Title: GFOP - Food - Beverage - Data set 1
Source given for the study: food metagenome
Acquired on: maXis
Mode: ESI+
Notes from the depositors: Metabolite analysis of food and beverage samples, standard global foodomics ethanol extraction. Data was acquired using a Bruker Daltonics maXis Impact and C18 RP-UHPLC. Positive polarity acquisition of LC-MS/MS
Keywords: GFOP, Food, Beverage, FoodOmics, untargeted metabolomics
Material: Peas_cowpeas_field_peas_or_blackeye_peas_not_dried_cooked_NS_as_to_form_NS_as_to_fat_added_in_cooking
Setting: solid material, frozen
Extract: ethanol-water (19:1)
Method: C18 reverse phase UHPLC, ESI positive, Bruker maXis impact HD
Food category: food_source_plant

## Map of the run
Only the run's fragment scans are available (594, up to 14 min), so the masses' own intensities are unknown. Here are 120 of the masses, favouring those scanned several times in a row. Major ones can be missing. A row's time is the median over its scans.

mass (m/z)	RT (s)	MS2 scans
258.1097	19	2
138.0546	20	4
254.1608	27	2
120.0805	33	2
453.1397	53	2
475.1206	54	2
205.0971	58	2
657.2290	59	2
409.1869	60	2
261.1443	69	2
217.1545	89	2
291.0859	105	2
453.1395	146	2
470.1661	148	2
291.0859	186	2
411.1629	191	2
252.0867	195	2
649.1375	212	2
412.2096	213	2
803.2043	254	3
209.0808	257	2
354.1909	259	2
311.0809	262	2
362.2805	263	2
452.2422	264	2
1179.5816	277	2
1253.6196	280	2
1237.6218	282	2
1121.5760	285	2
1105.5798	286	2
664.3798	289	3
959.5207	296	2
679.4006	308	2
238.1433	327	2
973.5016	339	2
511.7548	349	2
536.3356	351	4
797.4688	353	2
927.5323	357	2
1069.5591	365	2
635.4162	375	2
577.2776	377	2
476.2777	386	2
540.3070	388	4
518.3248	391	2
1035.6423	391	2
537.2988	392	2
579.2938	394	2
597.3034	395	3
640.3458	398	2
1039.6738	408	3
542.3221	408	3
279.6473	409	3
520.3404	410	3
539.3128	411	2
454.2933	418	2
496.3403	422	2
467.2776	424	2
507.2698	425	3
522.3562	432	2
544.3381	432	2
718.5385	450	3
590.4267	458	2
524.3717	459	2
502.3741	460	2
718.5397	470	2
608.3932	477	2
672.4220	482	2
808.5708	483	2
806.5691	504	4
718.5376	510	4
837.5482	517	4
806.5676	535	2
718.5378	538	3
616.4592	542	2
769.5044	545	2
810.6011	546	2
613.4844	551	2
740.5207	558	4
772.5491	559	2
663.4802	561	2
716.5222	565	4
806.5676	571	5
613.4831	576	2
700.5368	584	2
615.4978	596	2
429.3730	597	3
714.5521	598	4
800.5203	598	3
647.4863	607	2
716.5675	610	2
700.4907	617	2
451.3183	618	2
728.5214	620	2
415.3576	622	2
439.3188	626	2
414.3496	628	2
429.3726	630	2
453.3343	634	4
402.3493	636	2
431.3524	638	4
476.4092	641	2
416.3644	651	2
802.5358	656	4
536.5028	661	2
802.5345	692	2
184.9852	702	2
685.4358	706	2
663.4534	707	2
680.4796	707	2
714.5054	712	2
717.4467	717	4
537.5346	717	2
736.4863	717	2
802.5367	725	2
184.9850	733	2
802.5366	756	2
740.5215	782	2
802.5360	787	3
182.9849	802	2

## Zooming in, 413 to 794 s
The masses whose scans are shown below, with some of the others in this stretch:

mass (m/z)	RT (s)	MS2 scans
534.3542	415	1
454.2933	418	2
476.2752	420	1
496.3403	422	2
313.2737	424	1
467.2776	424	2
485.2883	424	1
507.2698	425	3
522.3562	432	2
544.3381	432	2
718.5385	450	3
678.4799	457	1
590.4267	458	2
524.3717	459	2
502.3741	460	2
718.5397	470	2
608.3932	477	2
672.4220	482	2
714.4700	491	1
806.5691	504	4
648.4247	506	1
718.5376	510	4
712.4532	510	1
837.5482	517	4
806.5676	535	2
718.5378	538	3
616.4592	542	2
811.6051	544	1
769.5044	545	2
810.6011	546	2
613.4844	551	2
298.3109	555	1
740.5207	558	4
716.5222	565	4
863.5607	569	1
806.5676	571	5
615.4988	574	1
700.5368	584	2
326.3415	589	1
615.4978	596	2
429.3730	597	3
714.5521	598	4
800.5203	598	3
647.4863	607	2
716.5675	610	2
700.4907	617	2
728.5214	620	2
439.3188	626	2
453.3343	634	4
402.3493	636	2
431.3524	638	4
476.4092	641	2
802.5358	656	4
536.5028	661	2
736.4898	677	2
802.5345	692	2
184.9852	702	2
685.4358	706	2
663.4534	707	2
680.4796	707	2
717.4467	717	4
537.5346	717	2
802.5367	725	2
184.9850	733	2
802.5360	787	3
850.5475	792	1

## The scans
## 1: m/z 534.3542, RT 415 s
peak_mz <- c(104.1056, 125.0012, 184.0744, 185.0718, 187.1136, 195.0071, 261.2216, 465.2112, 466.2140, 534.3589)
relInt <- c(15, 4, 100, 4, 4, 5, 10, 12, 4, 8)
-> Lipid: LPC 19:2 (C27H52NO7P, [M+H]+).
Peak assignments: 534.3589: C27H53NO7P+ (precursor) | 261.2216: C18H29O+

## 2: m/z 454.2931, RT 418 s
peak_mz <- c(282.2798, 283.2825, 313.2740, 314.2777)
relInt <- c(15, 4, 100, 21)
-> [M+H]+ of LPE 16:0, C21H44NO7P (rule-based lipid annotation).
Peak assignments: 313.2740: C19H37O3+ (C2H8NO4P lost) | 282.2798: C18H36NO+ (C3H9O6P lost)

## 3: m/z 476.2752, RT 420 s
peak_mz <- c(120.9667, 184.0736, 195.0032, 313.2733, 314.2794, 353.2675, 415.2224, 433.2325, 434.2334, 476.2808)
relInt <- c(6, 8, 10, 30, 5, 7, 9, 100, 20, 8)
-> Comes out with scan 2, and the two masses fit one molecule, C21H44NO7P, as [M+H]+ there and [M+Na]+ here. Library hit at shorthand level: LPE 16:0 | C21H44NO7P | [M+Na]+.
Peak assignments: 433.2325: C19H39NaO7P+ (C2H5N lost) | 415.2224: C19H37NaO6P+ (C2H7NO lost) | 353.2675: C19H38NaO4+ (C2H6NO3P lost) | 313.2733: C19H37O3+ (C2H7NNaO4P lost) | 195.0032: C3H9NaO6P+

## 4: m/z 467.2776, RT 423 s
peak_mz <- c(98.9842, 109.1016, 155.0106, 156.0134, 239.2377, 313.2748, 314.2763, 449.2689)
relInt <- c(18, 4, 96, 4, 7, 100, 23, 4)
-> The ion is C22H44O8P+. (p = 0.95).
Peak assignments: 313.2748: C19H37O3+ (C3H7O5P lost) | 239.2377: C16H31O+ | 155.0106: C3H8O5P+ | 109.1016: C8H13+ | 98.9842: H4O4P+

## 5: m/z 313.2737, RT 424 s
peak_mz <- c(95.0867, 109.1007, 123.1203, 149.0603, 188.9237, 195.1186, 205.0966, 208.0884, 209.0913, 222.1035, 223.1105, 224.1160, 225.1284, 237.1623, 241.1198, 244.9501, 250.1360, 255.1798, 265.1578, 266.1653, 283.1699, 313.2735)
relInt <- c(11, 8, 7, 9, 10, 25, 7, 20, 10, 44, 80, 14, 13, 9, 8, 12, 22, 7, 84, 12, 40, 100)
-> The ion is C19H37O3+. This scan alone may not settle the call. Some main peaks are unassigned, so the spectrum may be mixed.

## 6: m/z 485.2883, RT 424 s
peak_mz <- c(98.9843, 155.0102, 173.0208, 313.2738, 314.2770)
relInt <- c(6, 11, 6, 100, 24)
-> [M+H]+ of LPG 16:0, C22H45O9P; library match, given at the level the spectrum supports.
Peak assignments: 313.2738: C19H37O3+ (C3H9O6P lost) | 173.0208: C3H10O6P+ | 155.0102: C3H8O5P+

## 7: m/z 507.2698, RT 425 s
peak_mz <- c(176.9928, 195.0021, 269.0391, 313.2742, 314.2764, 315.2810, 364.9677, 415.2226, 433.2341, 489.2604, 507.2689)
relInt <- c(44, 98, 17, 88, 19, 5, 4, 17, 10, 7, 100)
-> Elutes with scan 6, and the two masses fit one molecule, C22H45O9P, as [M+H]+ there and [M+Na]+ here. [M+Na]+ of LPG 16:0, C22H45O9P. (p = 0.91).
Peak assignments: 507.2689: C22H45NaO9P+ (precursor) | 489.2604: C22H43NaO8P+ (H2O lost) | 313.2742: C19H37O3+ (C3H8NaO6P lost) | 195.0021: C3H9NaO6P+ | 176.9928: C3H7NaO5P+

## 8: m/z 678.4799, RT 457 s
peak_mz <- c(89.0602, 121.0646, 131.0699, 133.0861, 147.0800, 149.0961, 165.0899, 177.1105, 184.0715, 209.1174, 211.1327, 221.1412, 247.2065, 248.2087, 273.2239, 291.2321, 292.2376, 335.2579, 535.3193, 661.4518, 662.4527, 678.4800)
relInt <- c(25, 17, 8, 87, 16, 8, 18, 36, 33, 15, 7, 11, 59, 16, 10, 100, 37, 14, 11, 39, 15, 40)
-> Level 4: C35H64O11 | [M+NH4]+.
Peak assignments: 678.4800: C35H68NO11+ (precursor) | 661.4518: C35H65O11+ (NH3 lost) | 335.2579: C21H35O3+ | 291.2321: C19H31O2+ | 247.2065: C17H27O+ | 221.1412: C13H19NO2+• | 211.1327: C12H19O3+ | 209.1174: C12H17O3+ | 165.0899: C10H13O2+ | 149.0961: C10H13O+ | 147.0800: C10H11O+ | 133.0861: C6H13O3+ | 131.0699: C6H11O3+ | 121.0646: C8H9O+ | 89.0602: C4H9O2+

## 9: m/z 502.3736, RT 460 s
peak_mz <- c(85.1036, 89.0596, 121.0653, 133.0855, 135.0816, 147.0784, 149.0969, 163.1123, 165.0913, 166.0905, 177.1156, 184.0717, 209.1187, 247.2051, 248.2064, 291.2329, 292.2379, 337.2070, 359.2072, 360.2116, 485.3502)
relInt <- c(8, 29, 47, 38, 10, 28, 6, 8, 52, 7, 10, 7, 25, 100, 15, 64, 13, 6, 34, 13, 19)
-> The ion is C27H52NO7+. (p = 1.00).
Peak assignments: 359.2072: C18H31O7+ (C9H21N lost) | 247.2051: C17H27O+ | 209.1187: C15H15N+• | 165.0913: C10H13O2+ | 163.1123: C11H15O+ | 149.0969: C10H13O+ | 121.0653: C8H9O+

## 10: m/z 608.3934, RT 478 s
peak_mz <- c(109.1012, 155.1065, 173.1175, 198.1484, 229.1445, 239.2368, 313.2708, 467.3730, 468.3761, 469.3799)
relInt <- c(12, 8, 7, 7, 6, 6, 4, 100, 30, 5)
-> The ion is C30H59NO9P+. (p = 1.00). Likely class: Glycerophospholipids.
Peak assignments: 467.3730: C28H51O5+ (C2H8NO4P lost) | 239.2368: C16H31O+ | 229.1445: C12H21O4+ | 198.1484: C11H20NO2+ | 173.1175: C9H17O3+ | 155.1065: C9H15O2+ | 109.1012: C8H13+

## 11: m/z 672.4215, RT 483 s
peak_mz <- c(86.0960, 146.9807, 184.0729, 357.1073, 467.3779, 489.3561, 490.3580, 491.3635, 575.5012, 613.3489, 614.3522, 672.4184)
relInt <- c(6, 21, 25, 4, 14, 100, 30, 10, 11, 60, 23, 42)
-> [M+Na]+ of PC 25:1;O, C33H64NO9P. (p = 0.98).
Peak assignments: 672.4184: C33H64NNaO9P+ (precursor) | 613.3489: C30H55NaO9P+ (C3H9N lost) | 146.9807: C2H5NaO4P+ | 86.0960: C5H12N+

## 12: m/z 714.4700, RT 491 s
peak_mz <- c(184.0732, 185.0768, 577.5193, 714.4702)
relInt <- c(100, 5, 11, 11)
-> Likely formula C38H68NO9P ([M+H]+, ion C38H69NO9P+). (p = 0.82).
Peak assignments: 714.4702: C38H69NO9P+ (precursor) | 577.5193: C37H69O4+ (CNO5P lost) | 184.0732: C5H15NO4P+

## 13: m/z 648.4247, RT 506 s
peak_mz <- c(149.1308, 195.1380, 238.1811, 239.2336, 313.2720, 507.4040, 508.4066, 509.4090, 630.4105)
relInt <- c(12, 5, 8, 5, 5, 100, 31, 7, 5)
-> The ion is C33H63NO9P+. (p = 0.98).
Peak assignments: 630.4105: C33H61NO8P+ (H2O lost) | 507.4040: C31H55O5+ (C2H8NO4P lost) | 313.2720: C19H37O3+ | 238.1811: C14H24NO2+ | 195.1380: C12H19O2+

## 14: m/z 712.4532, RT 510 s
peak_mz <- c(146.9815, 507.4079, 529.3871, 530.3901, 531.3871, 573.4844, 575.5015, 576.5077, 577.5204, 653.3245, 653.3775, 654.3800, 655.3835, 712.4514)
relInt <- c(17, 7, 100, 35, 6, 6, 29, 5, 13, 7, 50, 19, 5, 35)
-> A weak lead: PC 28:2;O, C36H68NO9P, [M+Na]+. Another ion of the same compound would help confirm this. (p = 0.66).
Peak assignments: 712.4514: C36H68NNaO9P+ (precursor) | 653.3775: C33H59NaO9P+ (C3H9N lost) | 575.5015: C35H68NaO4+ (CNO5P lost) | 573.4844: C35H66NaO4+ (CH2NO5P lost) | 146.9815: C2H5NaO4P+

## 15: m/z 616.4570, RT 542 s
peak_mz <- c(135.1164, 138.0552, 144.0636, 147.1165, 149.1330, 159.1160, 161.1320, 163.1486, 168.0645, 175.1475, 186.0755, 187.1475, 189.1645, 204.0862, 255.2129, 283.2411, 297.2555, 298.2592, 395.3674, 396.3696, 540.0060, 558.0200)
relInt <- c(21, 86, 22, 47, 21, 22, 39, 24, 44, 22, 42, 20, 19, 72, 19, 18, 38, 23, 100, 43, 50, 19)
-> Likely formula C37H61NO6 ([M+H]+, ion C37H62NO6+). (p = 0.77).
Chance of each structure for C37H61NO6 [M+H]+: CCC(C=CC(C)C1CCC2C3CC=C4CC(OC5OC(CO)C(O)C(O)C5NC(C)=O)CCC4(C)C3CCC12C)C(C)C (in silico), p=0.21 | something else, p=0.79
Peak assignments: 395.3674: C29H47+ | 283.2411: C21H31+ | 204.0862: C8H14NO5+ | 189.1645: C14H21+ | 187.1475: C14H19+ | 186.0755: C8H12NO4+ | 175.1475: C13H19+ | 168.0645: C8H10NO3+ | 163.1486: C12H19+ | 161.1320: C12H17+ | 159.1160: C12H15+ | 149.1330: C11H17+ | 147.1165: C11H15+ | 138.0552: C7H8NO2+ | 135.1164: C10H15+

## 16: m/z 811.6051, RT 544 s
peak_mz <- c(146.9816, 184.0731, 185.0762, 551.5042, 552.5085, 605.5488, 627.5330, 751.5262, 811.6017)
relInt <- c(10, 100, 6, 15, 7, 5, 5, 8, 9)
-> Likely the lipid PC 38:4 (C46H84NO8P, [M+H]+). The selected precursor is its M+1 isotope peak. (p = 0.90)

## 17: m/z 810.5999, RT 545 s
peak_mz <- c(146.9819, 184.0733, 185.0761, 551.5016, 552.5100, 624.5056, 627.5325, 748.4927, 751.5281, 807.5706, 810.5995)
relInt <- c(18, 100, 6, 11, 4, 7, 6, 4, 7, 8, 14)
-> [M+H]+ of PC 38:4, C46H84NO8P. (p = 0.95).
Peak assignments: 810.5995: C46H85NO8P+ (precursor) | 751.5281: C43H76O8P+ (C3H9N lost) | 627.5325: C41H71O4+ (C5H14NO4P lost) | 551.5016: C35H67O4+ | 184.0733: C5H15NO4P+

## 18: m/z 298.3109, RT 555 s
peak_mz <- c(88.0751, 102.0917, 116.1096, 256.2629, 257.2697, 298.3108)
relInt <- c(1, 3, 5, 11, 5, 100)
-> Likely formula C19H39NO ([M+H]+, ion C19H40NO+). (p = 0.91).
Chance of each structure for C19H39NO [M+H]+: Hexadecanoic acid propylamide, CCCCCCCCCCCCCCCC(=O)NCCC, p=0.44 | Palmitoylisopropylamide, CCCCCCCCCCCCCCCC(=O)NC(C)C, p=0.06 | something else, p=0.50
Peak assignments: 298.3108: C19H40NO+ (precursor) | 256.2629: C16H34NO+ (C3H6 lost) | 102.0917: C5H12NO+ (C14H28 lost) | 88.0751: C4H10NO+

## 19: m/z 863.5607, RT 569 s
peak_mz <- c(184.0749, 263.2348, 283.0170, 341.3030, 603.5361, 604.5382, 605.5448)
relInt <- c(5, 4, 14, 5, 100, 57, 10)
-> Likely formula C45H83O13P ([M+H]+, ion C45H84O13P+). (p = 0.98). Likely class: Glycerophospholipids.
Peak assignments: 604.5382: C39H72O4+• | 603.5361: C39H71O4+ | 341.3030: C21H41O3+

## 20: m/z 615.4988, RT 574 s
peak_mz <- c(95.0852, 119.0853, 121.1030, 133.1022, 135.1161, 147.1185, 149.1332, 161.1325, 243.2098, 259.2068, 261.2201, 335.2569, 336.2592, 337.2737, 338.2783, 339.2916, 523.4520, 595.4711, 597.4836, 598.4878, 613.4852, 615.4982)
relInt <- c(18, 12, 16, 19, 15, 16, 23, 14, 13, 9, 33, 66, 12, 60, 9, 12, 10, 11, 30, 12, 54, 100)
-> Likely formula C39H66O5 ([M+H]+, ion C39H67O5+). (p = 0.92).
Peak assignments: 615.4982: C39H67O5+ (precursor) | 597.4836: C39H65O4+ (H2O lost) | 523.4520: C36H59O2+ (C3H8O3 lost) | 337.2737: C21H37O3+ | 335.2569: C21H35O3+ | 261.2201: C18H29O+ | 259.2068: C18H27O+ | 243.2098: C18H27+ | 161.1325: C12H17+ | 149.1332: C11H17+ | 135.1161: C10H15+ | 119.0853: C9H11+ | 95.0852: C7H11+

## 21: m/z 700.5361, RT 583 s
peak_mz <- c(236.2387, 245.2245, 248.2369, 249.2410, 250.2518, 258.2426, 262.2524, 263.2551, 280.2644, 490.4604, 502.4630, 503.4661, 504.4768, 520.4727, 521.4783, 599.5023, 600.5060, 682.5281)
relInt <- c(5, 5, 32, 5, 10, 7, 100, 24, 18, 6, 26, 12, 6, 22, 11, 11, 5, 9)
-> [M+H]+ of HexCer 33:2;O3, C39H73NO9. (p = 0.94).
Peak assignments: 682.5281: C39H72NO8+ (H2O lost) | 520.4727: C33H62NO3+ (C6H12O6 lost) | 504.4768: C33H62NO2+ (C6H12O7 lost) | 502.4630: C33H60NO2+ (C6H14O7 lost) | 490.4604: C32H60NO2+ | 280.2644: C18H34NO+ | 262.2524: C18H32N+ | 258.2426: C15H32NO2+ | 250.2518: C17H32N+ | 248.2369: C17H30N+

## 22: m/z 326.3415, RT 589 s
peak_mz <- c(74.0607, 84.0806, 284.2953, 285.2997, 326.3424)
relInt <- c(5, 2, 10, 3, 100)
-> The ion is C21H44NO+. (p = 0.98).
Chance of each structure for C21H43NO [M+H]+: N-propan-2-yloctadecanamide, CCCCCCCCCCCCCCCCCC(=O)NC(C)C, p=0.12 | 16-methyl-N-propan-2-ylheptadecanamide, CC(C)CCCCCCCCCCCCCCC(=O)NC(C)C, p=0.07 | something else, p=0.81
Peak assignments: 326.3424: C21H44NO+ (precursor) | 284.2953: C18H38NO+ (C3H6 lost) | 84.0806: C5H10N+ | 74.0607: C3H8NO+

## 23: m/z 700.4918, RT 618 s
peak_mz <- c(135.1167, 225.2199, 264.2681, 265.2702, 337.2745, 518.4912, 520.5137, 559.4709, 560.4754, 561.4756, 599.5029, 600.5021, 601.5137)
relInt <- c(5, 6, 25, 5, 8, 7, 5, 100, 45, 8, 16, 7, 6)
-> Level 3: PE 33:3 | C38H70NO8P | [M+H]+.
Peak assignments: 559.4709: C36H63O4+ (C2H8NO4P lost) | 518.4912: C34H64NO2+ (C4H7O6P lost) | 337.2745: C21H37O3+ | 264.2681: C18H34N+ | 225.2199: C15H29O+ | 135.1167: C10H15+

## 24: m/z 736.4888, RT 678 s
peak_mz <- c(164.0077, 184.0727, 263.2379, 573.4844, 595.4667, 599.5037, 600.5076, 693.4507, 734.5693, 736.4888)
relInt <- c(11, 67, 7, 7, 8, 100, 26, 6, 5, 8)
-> Best ion formula, uncertain: C41H71NO8P+. (p = 0.88).
Peak assignments: 736.4888: C41H71NO8P+ (precursor) | 693.4507: C39H66O8P+ (C2H5N lost) | 599.5037: C39H67O4+ (C2H4NO4P lost) | 573.4844: C37H65O4+ (C4H6NO4P lost) | 263.2379: C18H31O+ | 184.0727: C5H15NO4P+

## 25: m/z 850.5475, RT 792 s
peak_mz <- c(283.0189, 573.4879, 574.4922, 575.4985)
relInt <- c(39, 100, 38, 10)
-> Best ion formula, uncertain: C43H81NO13P+. (p = 0.80).
Peak assignments: 573.4879: C37H65O4+

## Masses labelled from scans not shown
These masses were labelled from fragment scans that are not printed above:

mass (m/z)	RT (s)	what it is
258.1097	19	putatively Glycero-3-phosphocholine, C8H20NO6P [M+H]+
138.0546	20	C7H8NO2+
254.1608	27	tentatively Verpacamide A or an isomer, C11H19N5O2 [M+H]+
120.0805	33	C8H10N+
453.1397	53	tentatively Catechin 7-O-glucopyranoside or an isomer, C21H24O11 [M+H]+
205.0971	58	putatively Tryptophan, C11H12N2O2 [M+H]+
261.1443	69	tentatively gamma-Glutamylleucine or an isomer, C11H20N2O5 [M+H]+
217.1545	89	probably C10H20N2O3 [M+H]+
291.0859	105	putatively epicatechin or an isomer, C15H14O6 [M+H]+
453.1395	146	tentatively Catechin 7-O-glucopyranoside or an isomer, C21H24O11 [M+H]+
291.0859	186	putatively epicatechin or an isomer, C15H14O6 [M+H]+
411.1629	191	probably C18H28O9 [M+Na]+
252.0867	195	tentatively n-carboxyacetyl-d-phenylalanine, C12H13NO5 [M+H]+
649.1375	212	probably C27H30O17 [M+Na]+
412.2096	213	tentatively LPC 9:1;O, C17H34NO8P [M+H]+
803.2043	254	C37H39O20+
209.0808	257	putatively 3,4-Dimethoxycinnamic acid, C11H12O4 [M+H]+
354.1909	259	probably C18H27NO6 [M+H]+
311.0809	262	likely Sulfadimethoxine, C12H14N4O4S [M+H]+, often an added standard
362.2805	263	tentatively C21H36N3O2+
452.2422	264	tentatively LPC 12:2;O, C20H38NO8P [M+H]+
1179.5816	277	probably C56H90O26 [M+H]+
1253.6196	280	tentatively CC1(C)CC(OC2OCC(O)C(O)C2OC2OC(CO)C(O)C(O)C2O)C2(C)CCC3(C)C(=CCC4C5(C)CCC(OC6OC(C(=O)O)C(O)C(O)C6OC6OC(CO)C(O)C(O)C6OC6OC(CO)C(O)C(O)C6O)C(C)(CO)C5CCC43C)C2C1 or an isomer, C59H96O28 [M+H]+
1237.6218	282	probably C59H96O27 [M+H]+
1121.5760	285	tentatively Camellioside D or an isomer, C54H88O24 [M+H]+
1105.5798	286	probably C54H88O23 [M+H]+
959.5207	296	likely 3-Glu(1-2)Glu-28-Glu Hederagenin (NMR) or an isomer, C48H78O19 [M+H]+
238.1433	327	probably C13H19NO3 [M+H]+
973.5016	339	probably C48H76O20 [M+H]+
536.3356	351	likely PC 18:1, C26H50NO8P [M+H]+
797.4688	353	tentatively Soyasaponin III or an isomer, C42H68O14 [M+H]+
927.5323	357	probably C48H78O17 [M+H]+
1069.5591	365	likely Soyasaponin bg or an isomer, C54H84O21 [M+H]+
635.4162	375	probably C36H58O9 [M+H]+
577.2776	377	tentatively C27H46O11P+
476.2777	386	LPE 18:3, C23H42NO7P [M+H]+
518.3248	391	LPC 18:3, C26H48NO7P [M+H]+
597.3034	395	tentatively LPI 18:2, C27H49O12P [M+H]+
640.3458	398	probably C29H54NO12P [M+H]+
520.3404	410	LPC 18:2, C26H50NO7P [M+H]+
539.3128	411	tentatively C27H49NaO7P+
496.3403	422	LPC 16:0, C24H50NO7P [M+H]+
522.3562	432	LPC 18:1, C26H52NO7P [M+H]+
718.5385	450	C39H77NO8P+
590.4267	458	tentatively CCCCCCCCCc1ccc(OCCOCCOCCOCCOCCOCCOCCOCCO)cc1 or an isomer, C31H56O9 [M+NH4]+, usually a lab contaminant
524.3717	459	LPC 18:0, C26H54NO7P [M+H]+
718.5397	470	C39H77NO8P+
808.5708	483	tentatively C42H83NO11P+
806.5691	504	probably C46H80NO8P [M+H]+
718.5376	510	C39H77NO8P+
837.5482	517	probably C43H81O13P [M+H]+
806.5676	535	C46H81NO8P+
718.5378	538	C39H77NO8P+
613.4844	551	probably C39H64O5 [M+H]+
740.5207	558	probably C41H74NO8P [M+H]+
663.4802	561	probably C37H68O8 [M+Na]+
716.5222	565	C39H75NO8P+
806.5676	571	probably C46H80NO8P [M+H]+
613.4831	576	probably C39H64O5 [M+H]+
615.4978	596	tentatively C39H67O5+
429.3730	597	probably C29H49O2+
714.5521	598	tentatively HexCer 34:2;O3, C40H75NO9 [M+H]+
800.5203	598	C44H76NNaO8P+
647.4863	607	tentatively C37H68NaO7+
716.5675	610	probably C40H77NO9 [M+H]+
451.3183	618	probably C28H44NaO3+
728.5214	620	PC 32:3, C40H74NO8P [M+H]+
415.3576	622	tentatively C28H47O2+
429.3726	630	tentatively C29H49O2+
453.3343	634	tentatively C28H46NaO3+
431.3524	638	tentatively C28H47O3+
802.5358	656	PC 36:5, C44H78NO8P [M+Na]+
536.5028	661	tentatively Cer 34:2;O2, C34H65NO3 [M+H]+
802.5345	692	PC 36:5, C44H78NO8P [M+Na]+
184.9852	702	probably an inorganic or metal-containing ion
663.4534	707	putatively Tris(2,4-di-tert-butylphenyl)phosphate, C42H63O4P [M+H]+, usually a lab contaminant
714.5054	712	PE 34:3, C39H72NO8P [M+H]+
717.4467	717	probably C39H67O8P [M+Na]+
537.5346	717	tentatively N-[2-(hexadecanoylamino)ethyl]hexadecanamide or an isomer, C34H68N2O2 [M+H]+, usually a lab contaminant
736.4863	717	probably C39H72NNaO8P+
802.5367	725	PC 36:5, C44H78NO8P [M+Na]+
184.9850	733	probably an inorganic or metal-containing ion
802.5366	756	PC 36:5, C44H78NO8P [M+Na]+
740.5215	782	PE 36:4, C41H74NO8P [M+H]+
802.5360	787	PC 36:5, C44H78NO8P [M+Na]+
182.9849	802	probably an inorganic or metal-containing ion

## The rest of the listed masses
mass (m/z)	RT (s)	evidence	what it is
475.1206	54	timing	probably [M+Na]+ of the molecule that gives 453.1397 (tentatively Catechin 7-O-glucopyranoside or an isomer)
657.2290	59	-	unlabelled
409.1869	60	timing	probably [2M+H]+ of the molecule that gives 205.0971 (putatively Tryptophan)
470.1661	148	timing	probably [M+NH4]+ of the molecule that gives 453.1395 (tentatively Catechin 7-O-glucopyranoside or an isomer)
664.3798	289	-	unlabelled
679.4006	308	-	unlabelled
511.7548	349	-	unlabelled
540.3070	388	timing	probably [M+Na]+ of the molecule that gives 518.3248 (LPC 18:3)
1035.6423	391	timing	probably [2M+H]+ of the molecule that gives 518.3248 (LPC 18:3)
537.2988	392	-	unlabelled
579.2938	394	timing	probably [M+H-H2O]+ of the molecule that gives 597.3034 (tentatively LPI 18:2)
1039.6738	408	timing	probably [2M+H]+ of the molecule that gives 520.3404 (LPC 18:2)
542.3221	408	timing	probably [M+Na]+ of the molecule that gives 520.3404 (LPC 18:2)
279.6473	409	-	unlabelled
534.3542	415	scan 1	LPC 19:2, C27H52NO7P [M+H]+
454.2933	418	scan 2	LPE 16:0, C21H44NO7P [M+H]+
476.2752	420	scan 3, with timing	probably [M+Na]+ of the molecule that gives 454.2933 (LPE 16:0)
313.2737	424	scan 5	probably C19H37O3+ (the spectrum may be mixed)
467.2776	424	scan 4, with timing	probably [M+H-H2O]+ of the molecule that gives 485.2883 (putatively LPG 16:0)
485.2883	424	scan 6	putatively LPG 16:0, C22H45O9P [M+H]+
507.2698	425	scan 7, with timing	probably [M+Na]+ of the molecule that gives 485.2883 (putatively LPG 16:0)
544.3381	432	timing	probably [M+Na]+ of the molecule that gives 522.3562 (LPC 18:1)
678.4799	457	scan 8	probably C35H64O11 [M+NH4]+, in a PEG-type series, so probably a contaminant
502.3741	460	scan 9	C27H52NO7+, in a PEG-type series, so probably a contaminant
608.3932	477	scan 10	C30H59NO9P+
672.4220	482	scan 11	PC 25:1;O, C33H64NO9P [M+Na]+
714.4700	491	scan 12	probably C38H68NO9P [M+H]+
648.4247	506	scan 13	C33H63NO9P+
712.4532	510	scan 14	tentatively PC 28:2;O, C36H68NO9P [M+Na]+
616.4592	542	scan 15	probably C37H61NO6 [M+H]+
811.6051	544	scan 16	perhaps an isotope peak of C46H85NO8P+
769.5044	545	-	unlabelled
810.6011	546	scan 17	PC 38:4, C46H84NO8P [M+H]+
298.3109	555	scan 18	probably C19H39NO [M+H]+
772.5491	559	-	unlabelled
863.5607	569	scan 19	probably C45H83O13P [M+H]+
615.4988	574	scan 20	probably C39H66O5 [M+H]+
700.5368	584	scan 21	HexCer 33:2;O3, C39H73NO9 [M+H]+
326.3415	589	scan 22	C21H44NO+
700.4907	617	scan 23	PE 33:3, C38H70NO8P [M+H]+
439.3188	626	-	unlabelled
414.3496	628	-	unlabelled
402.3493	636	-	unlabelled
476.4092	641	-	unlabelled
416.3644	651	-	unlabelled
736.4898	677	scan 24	tentatively C41H71NO8P+
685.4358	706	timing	probably [M+Na]+ of the molecule that gives 663.4534 (putatively Tris(2,4-di-tert-butylphenyl)phosphate), usually a lab contaminant
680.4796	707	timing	probably [M+NH4]+ of the molecule that gives 663.4534 (putatively Tris(2,4-di-tert-butylphenyl)phosphate), usually a lab contaminant
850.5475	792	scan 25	tentatively C43H81NO13P+

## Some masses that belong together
- At 53 s, 2 masses probably come from one molecule, tentatively Catechin 7-O-glucopyranoside or an isomer (C21H24O11): 453.1397 [M+H]+ and 475.1206 [M+Na]+.
- At 58 s, 2 masses probably come from one molecule, putatively Tryptophan (C11H12N2O2): 205.0971 [M+H]+ and 409.1869 [2M+H]+.
- At 146 s, 2 masses probably come from one molecule, tentatively Catechin 7-O-glucopyranoside or an isomer (C21H24O11): 453.1395 [M+H]+ and 470.1661 [M+NH4]+.
- At 391 s, 3 masses probably come from one molecule, LPC 18:3 (C26H48NO7P): 518.3248 [M+H]+, 540.3070 [M+Na]+ and 1035.6423 [2M+H]+.
- At 395 s, 2 masses probably come from one molecule, tentatively LPI 18:2 (C27H49O12P): 597.3034 [M+H]+ and 579.2938 [M+H-H2O]+.
- At 410 s, 3 masses probably come from one molecule, LPC 18:2 (C26H50NO7P): 520.3404 [M+H]+, 542.3221 [M+Na]+ and 1039.6738 [2M+H]+.
- At 418 s, 2 masses probably come from one molecule, LPE 16:0 (C21H44NO7P): 454.2933 [M+H]+ and 476.2752 [M+Na]+.
- At 424 s, 3 masses probably come from one molecule, putatively LPG 16:0 (C22H45O9P): 485.2883 [M+H]+, 507.2698 [M+Na]+ and 467.2776 [M+H-H2O]+.
- At 432 s, 2 masses probably come from one molecule, LPC 18:1 (C26H52NO7P): 522.3562 [M+H]+ and 544.3381 [M+Na]+.
- At 707 s, 3 masses probably come from one molecule, putatively Tris(2,4-di-tert-butylphenyl)phosphate (C42H63O4P), usually a lab contaminant: 663.4534 [M+H]+, 685.4358 [M+Na]+ and 680.4796 [M+NH4]+.